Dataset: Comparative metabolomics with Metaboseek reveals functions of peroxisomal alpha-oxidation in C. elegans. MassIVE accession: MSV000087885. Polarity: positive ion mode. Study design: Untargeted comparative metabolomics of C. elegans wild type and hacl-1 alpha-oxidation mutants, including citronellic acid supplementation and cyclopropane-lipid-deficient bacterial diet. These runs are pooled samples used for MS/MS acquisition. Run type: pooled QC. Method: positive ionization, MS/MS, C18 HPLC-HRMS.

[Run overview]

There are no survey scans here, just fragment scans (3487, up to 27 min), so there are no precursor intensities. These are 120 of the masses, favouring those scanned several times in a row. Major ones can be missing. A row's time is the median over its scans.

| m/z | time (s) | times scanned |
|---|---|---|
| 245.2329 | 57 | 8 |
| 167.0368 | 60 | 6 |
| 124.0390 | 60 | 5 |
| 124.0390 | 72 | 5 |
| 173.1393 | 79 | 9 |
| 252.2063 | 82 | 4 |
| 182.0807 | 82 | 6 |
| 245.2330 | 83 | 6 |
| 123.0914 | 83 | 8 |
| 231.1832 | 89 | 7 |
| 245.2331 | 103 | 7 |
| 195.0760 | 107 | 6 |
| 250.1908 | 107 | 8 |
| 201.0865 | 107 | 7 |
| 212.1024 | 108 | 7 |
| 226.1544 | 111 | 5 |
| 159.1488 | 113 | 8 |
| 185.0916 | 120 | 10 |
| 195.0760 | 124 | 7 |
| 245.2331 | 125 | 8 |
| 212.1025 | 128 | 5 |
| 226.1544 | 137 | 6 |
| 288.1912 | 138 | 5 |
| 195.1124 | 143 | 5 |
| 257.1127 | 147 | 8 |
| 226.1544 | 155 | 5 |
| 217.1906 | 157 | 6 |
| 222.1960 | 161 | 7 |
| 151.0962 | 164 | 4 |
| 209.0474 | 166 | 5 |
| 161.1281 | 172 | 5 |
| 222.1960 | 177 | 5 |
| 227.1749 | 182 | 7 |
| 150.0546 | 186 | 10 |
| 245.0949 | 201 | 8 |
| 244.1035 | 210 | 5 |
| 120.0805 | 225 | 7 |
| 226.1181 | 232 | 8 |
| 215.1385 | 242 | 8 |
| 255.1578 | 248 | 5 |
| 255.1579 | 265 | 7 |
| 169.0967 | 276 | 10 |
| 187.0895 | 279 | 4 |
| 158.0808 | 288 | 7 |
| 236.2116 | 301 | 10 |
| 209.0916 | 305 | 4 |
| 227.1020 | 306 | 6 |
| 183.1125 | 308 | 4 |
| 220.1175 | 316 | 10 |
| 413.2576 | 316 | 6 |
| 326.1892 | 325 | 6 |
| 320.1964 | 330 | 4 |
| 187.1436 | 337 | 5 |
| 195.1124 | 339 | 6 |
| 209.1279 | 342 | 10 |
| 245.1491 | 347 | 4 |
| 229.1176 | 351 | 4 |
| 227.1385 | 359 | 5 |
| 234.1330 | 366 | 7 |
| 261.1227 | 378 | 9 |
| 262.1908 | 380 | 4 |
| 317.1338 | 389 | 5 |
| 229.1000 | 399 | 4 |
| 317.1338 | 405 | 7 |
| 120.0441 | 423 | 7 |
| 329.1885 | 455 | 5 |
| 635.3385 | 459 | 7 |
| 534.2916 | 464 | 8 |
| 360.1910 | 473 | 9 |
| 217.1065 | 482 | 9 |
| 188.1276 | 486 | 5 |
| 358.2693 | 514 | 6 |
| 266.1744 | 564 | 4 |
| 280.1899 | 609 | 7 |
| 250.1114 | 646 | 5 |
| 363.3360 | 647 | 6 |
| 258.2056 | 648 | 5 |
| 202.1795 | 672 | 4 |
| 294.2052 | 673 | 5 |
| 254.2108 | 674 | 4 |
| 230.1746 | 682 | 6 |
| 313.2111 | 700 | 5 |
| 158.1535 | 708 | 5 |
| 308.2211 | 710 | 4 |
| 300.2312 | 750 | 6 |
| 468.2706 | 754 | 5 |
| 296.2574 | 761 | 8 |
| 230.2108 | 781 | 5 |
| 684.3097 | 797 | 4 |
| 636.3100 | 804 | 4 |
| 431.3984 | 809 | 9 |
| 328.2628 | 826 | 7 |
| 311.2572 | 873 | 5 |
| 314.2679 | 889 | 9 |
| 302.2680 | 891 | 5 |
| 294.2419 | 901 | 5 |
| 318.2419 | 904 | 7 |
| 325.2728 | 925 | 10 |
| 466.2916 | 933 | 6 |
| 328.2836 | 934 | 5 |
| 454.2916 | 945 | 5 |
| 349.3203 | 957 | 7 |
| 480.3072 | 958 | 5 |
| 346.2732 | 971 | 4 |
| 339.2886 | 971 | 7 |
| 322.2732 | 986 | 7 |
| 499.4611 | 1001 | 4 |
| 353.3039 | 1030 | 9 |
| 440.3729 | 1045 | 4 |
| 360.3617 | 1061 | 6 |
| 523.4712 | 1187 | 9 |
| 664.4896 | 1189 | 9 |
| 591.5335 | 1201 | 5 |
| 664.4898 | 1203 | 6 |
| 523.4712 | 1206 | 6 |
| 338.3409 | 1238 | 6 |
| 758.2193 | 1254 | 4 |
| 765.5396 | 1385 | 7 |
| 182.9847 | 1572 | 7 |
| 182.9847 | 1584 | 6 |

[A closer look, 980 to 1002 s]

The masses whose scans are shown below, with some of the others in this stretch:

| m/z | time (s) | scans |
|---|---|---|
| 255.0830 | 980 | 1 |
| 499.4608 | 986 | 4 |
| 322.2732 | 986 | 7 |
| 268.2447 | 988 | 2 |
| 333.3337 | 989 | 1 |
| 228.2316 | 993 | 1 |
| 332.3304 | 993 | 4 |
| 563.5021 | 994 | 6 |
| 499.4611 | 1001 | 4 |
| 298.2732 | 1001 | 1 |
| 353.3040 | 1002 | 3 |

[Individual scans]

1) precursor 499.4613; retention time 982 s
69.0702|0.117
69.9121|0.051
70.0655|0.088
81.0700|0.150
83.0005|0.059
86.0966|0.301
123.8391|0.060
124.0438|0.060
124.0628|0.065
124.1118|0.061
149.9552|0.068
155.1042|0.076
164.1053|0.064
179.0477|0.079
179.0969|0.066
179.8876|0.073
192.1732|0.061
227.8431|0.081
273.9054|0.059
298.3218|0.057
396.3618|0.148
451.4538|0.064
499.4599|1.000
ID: Best ion formula, uncertain: C33H59N2O+.
Fragment ions: 69.0702 C5H9+ | 70.0655 C4H8N+ | 81.0700 C6H9+ | 86.0966 C5H12N+ | 124.0628 C6H8N2O+• | 124.1118 C8H14N+ | 396.3618 C28H46N+ | 499.4599 C33H59N2O+ precursor

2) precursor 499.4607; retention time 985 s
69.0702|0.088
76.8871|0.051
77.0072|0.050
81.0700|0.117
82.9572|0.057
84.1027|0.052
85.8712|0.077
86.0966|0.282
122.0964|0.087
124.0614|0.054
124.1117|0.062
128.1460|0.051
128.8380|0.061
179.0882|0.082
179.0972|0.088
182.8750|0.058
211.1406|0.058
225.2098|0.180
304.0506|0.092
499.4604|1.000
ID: Best ion formula, uncertain: C33H59N2O+. This scan alone may not settle the call.

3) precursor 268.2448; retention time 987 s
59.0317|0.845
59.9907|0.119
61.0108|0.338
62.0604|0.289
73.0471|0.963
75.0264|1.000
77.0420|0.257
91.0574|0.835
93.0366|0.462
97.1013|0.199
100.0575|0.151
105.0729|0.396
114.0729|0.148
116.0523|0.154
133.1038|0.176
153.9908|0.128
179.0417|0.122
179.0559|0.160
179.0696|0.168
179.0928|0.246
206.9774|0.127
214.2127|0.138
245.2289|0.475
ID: Mass differences fit 3 H2O to 214.2127.

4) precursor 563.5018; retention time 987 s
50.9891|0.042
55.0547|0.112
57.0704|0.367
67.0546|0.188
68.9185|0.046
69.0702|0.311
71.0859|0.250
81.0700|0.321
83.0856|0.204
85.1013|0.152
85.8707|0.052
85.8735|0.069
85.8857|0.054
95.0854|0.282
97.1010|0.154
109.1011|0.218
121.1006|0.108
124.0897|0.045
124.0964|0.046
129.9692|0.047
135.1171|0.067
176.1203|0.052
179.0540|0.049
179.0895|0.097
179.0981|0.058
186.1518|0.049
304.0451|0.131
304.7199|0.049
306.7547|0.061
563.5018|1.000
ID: C36H67O4+; most likely C36H68O5 as [M+H-H2O]+. No structure assigned. Class: Glycerolipids.
Fragment ions: 55.0547 C4H7+ | 57.0704 C4H9+ | 67.0546 C5H7+ | 69.0702 C5H9+ | 71.0859 C5H11+ | 81.0700 C6H9+ | 83.0856 C6H11+ | 85.1013 C6H13+ | 95.0854 C7H11+ | 97.1010 C7H13+ | 109.1011 C8H13+ | 121.1006 C9H13+ | 135.1171 C10H15+ | 563.5018 C36H67O4+ precursor

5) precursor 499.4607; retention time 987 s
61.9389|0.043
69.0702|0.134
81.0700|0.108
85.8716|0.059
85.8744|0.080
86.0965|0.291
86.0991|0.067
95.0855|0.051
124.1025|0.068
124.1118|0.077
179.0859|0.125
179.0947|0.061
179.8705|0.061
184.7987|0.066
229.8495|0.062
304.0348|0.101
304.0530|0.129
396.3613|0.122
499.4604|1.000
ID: Best ion formula, uncertain: C33H59N2O+.
Structure candidates, most likely first: 11% CCC(NC(=O)C1CCC2(C)C(=CCC3C2CCC2(C)C(C(C)CCCC(C)C)CCC32)C1)N(C)C as [M+H]+ | 3% CC(C)CCCC(C)C1CCC2C3CC=C4CC(C(=O)NCC[N+](C)(C)C)CCC4(C)C3CCC12C as [M]+ | 86% not listed
Fragment ions: 69.0702 C5H9+ | 81.0700 C6H9+ | 86.0965 C5H12N+ | 95.0855 C7H11+ | 124.1118 C8H14N+ | 179.0859 C14H11+ | 396.3613 C28H46N+ | 499.4604 C33H59N2O+ precursor

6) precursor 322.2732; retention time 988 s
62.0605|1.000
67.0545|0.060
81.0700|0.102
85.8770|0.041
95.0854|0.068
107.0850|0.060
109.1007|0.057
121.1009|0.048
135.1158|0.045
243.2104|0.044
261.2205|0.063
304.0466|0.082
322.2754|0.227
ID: Tentatively the lipid NAE 18:3 (C20H35NO2, [M+H]+).
Fragment ions: 62.0605 C2H8NO+ | 67.0545 C5H7+ | 81.0700 C6H9+ | 95.0854 C7H11+ | 107.0850 C8H11+ | 109.1007 C8H13+ | 121.1009 C9H13+ | 135.1158 C10H15+ | 243.2104 C18H27+ | 261.2205 C18H29O+ (loss of C2H7NO) | 322.2754 C20H36NO2+ precursor

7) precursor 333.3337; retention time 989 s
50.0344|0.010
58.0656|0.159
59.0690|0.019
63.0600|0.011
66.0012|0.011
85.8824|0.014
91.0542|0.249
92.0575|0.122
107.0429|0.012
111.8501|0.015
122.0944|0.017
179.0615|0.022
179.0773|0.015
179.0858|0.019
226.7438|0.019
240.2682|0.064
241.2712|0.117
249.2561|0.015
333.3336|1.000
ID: Likely Benzyl-dimethyl-tetradecylammonium, CCCCCCCCCCCCCC[N+](C)(C)Cc1ccccc1 or a close isomer (C23H42N, [M]+). The selected precursor is its M+1 isotope peak.

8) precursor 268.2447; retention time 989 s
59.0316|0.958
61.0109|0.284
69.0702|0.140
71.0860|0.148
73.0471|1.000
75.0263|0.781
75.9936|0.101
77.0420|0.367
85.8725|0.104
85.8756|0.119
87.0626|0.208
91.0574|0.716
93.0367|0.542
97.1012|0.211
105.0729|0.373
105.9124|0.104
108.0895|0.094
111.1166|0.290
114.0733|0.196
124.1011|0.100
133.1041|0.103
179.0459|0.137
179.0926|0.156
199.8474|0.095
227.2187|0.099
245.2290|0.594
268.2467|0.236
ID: Unassigned.

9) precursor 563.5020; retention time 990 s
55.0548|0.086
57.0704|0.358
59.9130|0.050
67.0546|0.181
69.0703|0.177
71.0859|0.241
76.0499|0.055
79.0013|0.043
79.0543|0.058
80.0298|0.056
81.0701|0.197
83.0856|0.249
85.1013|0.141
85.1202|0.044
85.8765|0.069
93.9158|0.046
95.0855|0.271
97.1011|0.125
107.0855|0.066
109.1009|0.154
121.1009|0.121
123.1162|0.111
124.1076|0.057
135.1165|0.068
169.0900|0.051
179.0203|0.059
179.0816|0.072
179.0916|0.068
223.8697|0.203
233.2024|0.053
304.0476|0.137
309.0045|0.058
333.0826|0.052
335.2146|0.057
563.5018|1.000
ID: C36H67O4+; most likely C36H68O5 as [M+H-H2O]+. No structure assigned. Class: Glycerolipids.
Fragment ions: 55.0548 C4H7+ | 57.0704 C4H9+ | 67.0546 C5H7+ | 69.0703 C5H9+ | 71.0859 C5H11+ | 79.0543 C6H7+ | 81.0701 C6H9+ | 83.0856 C6H11+ | 85.1013 C6H13+ | 95.0855 C7H11+ | 97.1011 C7H13+ | 107.0855 C8H11+ | 109.1009 C8H13+ | 121.1009 C9H13+ | 123.1162 C9H15+ | 135.1165 C10H15+ | 563.5018 C36H67O4+ precursor

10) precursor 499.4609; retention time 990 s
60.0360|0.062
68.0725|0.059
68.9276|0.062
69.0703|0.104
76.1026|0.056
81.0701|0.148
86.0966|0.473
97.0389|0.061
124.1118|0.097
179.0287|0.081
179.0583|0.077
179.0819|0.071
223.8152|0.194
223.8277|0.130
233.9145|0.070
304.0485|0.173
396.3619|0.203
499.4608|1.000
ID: Best ion formula, uncertain: C33H59N2O+.
Fragment ions: 69.0703 C5H9+ | 81.0701 C6H9+ | 86.0966 C5H12N+ | 97.0389 C4H5N2O+ | 124.1118 C8H14N+ | 396.3619 C28H46N+ | 499.4608 C33H59N2O+ precursor

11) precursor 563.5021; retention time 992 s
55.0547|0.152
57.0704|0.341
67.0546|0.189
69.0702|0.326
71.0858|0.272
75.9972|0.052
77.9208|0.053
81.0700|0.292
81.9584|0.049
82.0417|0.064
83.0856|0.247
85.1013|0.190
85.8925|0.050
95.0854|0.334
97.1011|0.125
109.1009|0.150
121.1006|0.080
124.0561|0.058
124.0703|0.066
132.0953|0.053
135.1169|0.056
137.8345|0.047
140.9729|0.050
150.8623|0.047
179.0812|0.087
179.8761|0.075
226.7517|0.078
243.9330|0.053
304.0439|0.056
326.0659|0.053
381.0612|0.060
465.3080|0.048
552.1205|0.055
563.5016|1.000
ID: C36H67O4+; most likely C36H68O5 as [M+H-H2O]+. No structure assigned.
Fragment ions: 55.0547 C4H7+ | 57.0704 C4H9+ | 67.0546 C5H7+ | 69.0702 C5H9+ | 71.0858 C5H11+ | 81.0700 C6H9+ | 83.0856 C6H11+ | 85.1013 C6H13+ | 95.0854 C7H11+ | 97.1011 C7H13+ | 109.1009 C8H13+ | 121.1006 C9H13+ | 135.1169 C10H15+ | 563.5016 C36H67O4+ precursor

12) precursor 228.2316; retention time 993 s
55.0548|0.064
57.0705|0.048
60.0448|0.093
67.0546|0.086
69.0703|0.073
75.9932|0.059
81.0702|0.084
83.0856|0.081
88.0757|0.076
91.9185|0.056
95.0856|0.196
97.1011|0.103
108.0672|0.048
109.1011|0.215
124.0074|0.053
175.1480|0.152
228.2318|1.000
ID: C14H30NO+; most likely C14H29NO as [M+H]+. No structure assigned.
Structure candidates for C14H29NO [M+H]+, most likely first: 40% 2-aminotetradec-3-en-1-ol, CCCCCCCCCCC=CC(N)CO | 7% Tetradecanamide, CCCCCCCCCCCCCC(N)=O | 4% 14-aminotetradecan-2-one, CC(=O)CCCCCCCCCCCCN | 49% not listed
Fragment ions: 55.0548 C4H7+ | 57.0705 C4H9+ | 60.0448 C2H6NO+ | 67.0546 C5H7+ | 69.0703 C5H9+ | 81.0702 C6H9+ | 83.0856 C6H11+ | 88.0757 C4H10NO+ | 95.0856 C7H11+ | 97.1011 C7H13+ | 109.1011 C8H13+ | 228.2318 C14H30NO+ precursor

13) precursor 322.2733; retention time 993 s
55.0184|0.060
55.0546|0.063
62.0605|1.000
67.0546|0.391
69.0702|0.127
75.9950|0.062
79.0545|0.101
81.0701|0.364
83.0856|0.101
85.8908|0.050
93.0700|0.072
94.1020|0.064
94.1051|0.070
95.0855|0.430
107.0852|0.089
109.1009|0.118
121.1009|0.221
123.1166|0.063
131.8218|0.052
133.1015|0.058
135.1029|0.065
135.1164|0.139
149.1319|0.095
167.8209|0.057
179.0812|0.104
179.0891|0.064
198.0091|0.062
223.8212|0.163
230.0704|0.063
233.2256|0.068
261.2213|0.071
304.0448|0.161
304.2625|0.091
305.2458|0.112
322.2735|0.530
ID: Level 3: NAE 18:3 | C20H35NO2 | [M+H]+. The chain is known only by its carbons and double bonds.
Fragment ions: 55.0184 C3H3O+ | 55.0546 C4H7+ | 62.0605 C2H8NO+ | 67.0546 C5H7+ | 69.0702 C5H9+ | 79.0545 C6H7+ | 81.0701 C6H9+ | 83.0856 C6H11+ | 93.0700 C7H9+ | 95.0855 C7H11+ | 107.0852 C8H11+ | 109.1009 C8H13+ | 121.1009 C9H13+ | 123.1166 C9H15+ | 133.1015 C10H13+ | 135.1164 C10H15+ | 149.1319 C11H17+ | 233.2256 C17H29+ (loss of C3H7NO2) | 261.2213 C18H29O+ (loss of C2H7NO) | 304.2625 C20H34NO+ (loss of H2O) | 322.2735 C20H36NO2+ precursor

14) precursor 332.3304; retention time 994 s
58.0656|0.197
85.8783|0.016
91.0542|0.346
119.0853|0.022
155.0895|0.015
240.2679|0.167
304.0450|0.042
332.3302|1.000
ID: Benzyl-dimethyl-tetradecylammonium, CCCCCCCCCCCCCC[N+](C)(C)Cc1ccccc1 or a close isomer (C23H42N, [M]+). Class: Benzene and substituted derivatives.
Fragment ions: 58.0656 C3H8N+ | 91.0542 C7H7+ | 119.0853 C9H11+ | 240.2679 C16H34N+ (loss of C7H8) | 332.3302 C23H42N+ precursor

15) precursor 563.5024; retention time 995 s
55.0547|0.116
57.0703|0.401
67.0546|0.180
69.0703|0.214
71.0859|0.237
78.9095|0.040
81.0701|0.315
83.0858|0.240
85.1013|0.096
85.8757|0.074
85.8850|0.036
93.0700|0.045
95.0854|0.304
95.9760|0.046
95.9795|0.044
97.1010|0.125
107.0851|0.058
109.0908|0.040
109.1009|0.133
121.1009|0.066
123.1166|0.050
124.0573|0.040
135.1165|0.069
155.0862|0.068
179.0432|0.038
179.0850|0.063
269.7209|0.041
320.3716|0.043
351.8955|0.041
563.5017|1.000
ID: C36H67O4+; most likely C36H68O5 as [M+H-H2O]+. No structure assigned. Class: Glycerolipids.
Fragment ions: 55.0547 C4H7+ | 57.0703 C4H9+ | 67.0546 C5H7+ | 69.0703 C5H9+ | 71.0859 C5H11+ | 81.0701 C6H9+ | 83.0858 C6H11+ | 85.1013 C6H13+ | 93.0700 C7H9+ | 95.0854 C7H11+ | 97.1010 C7H13+ | 107.0851 C8H11+ | 109.1009 C8H13+ | 121.1009 C9H13+ | 123.1166 C9H15+ | 135.1165 C10H15+ | 563.5017 C36H67O4+ precursor

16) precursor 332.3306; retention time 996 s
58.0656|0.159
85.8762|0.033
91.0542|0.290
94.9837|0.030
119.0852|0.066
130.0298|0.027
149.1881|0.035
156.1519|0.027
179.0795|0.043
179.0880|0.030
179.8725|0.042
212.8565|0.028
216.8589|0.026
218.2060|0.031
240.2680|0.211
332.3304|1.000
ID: By mass alone: 119.0852 C9H11+, 91.0542 C7H7+.

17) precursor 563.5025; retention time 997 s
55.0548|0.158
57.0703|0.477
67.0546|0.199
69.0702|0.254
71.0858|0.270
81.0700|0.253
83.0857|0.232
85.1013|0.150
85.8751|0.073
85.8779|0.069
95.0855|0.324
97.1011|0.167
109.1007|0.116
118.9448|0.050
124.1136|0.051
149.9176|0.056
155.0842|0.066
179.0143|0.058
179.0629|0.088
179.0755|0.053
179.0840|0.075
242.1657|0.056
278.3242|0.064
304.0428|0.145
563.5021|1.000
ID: C36H67O4+; most likely C36H68O5 as [M+H-H2O]+. No structure assigned.
Fragment ions: 55.0548 C4H7+ | 57.0703 C4H9+ | 67.0546 C5H7+ | 69.0702 C5H9+ | 71.0858 C5H11+ | 81.0700 C6H9+ | 83.0857 C6H11+ | 85.1013 C6H13+ | 95.0855 C7H11+ | 97.1011 C7H13+ | 109.1007 C8H13+ | 155.0842 C12H11+ | 242.1657 C17H22O+• | 563.5021 C36H67O4+ precursor

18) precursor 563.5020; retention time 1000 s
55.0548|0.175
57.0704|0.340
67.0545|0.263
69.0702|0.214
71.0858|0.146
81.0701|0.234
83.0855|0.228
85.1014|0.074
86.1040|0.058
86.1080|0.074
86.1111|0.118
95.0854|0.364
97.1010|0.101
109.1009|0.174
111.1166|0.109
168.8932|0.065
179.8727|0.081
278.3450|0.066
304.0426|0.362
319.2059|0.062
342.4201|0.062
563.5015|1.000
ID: C36H67O4+; most likely C36H68O5 as [M+H-H2O]+. No structure assigned.
Fragment ions: 55.0548 C4H7+ | 57.0704 C4H9+ | 67.0545 C5H7+ | 69.0702 C5H9+ | 71.0858 C5H11+ | 81.0701 C6H9+ | 83.0855 C6H11+ | 85.1014 C6H13+ | 95.0854 C7H11+ | 97.1010 C7H13+ | 109.1009 C8H13+ | 111.1166 C8H15+ | 563.5015 C36H67O4+ precursor

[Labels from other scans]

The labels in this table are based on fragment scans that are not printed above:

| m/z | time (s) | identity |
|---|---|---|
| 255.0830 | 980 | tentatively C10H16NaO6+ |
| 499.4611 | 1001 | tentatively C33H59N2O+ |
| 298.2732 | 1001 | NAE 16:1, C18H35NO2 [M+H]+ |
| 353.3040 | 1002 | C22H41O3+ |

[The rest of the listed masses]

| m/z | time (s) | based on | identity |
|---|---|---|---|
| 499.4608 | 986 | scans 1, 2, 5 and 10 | tentatively C33H59N2O+ |
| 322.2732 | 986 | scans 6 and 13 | NAE 18:3, C20H35NO2 [M+H]+ |
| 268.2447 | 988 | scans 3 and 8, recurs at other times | unknown (perhaps background, or a peak's tail) |
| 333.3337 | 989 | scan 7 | perhaps an isotope peak of C23H42N+ |
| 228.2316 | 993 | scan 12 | probably C14H29NO [M+H]+ |
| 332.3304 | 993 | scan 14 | Benzyl-dimethyl-tetradecylammonium or an isomer, C23H42N [M]+, usually a lab contaminant |
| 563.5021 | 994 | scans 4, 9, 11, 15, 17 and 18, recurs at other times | probably C36H68O5 [M+H-H2O]+ (perhaps background, or a peak's tail) |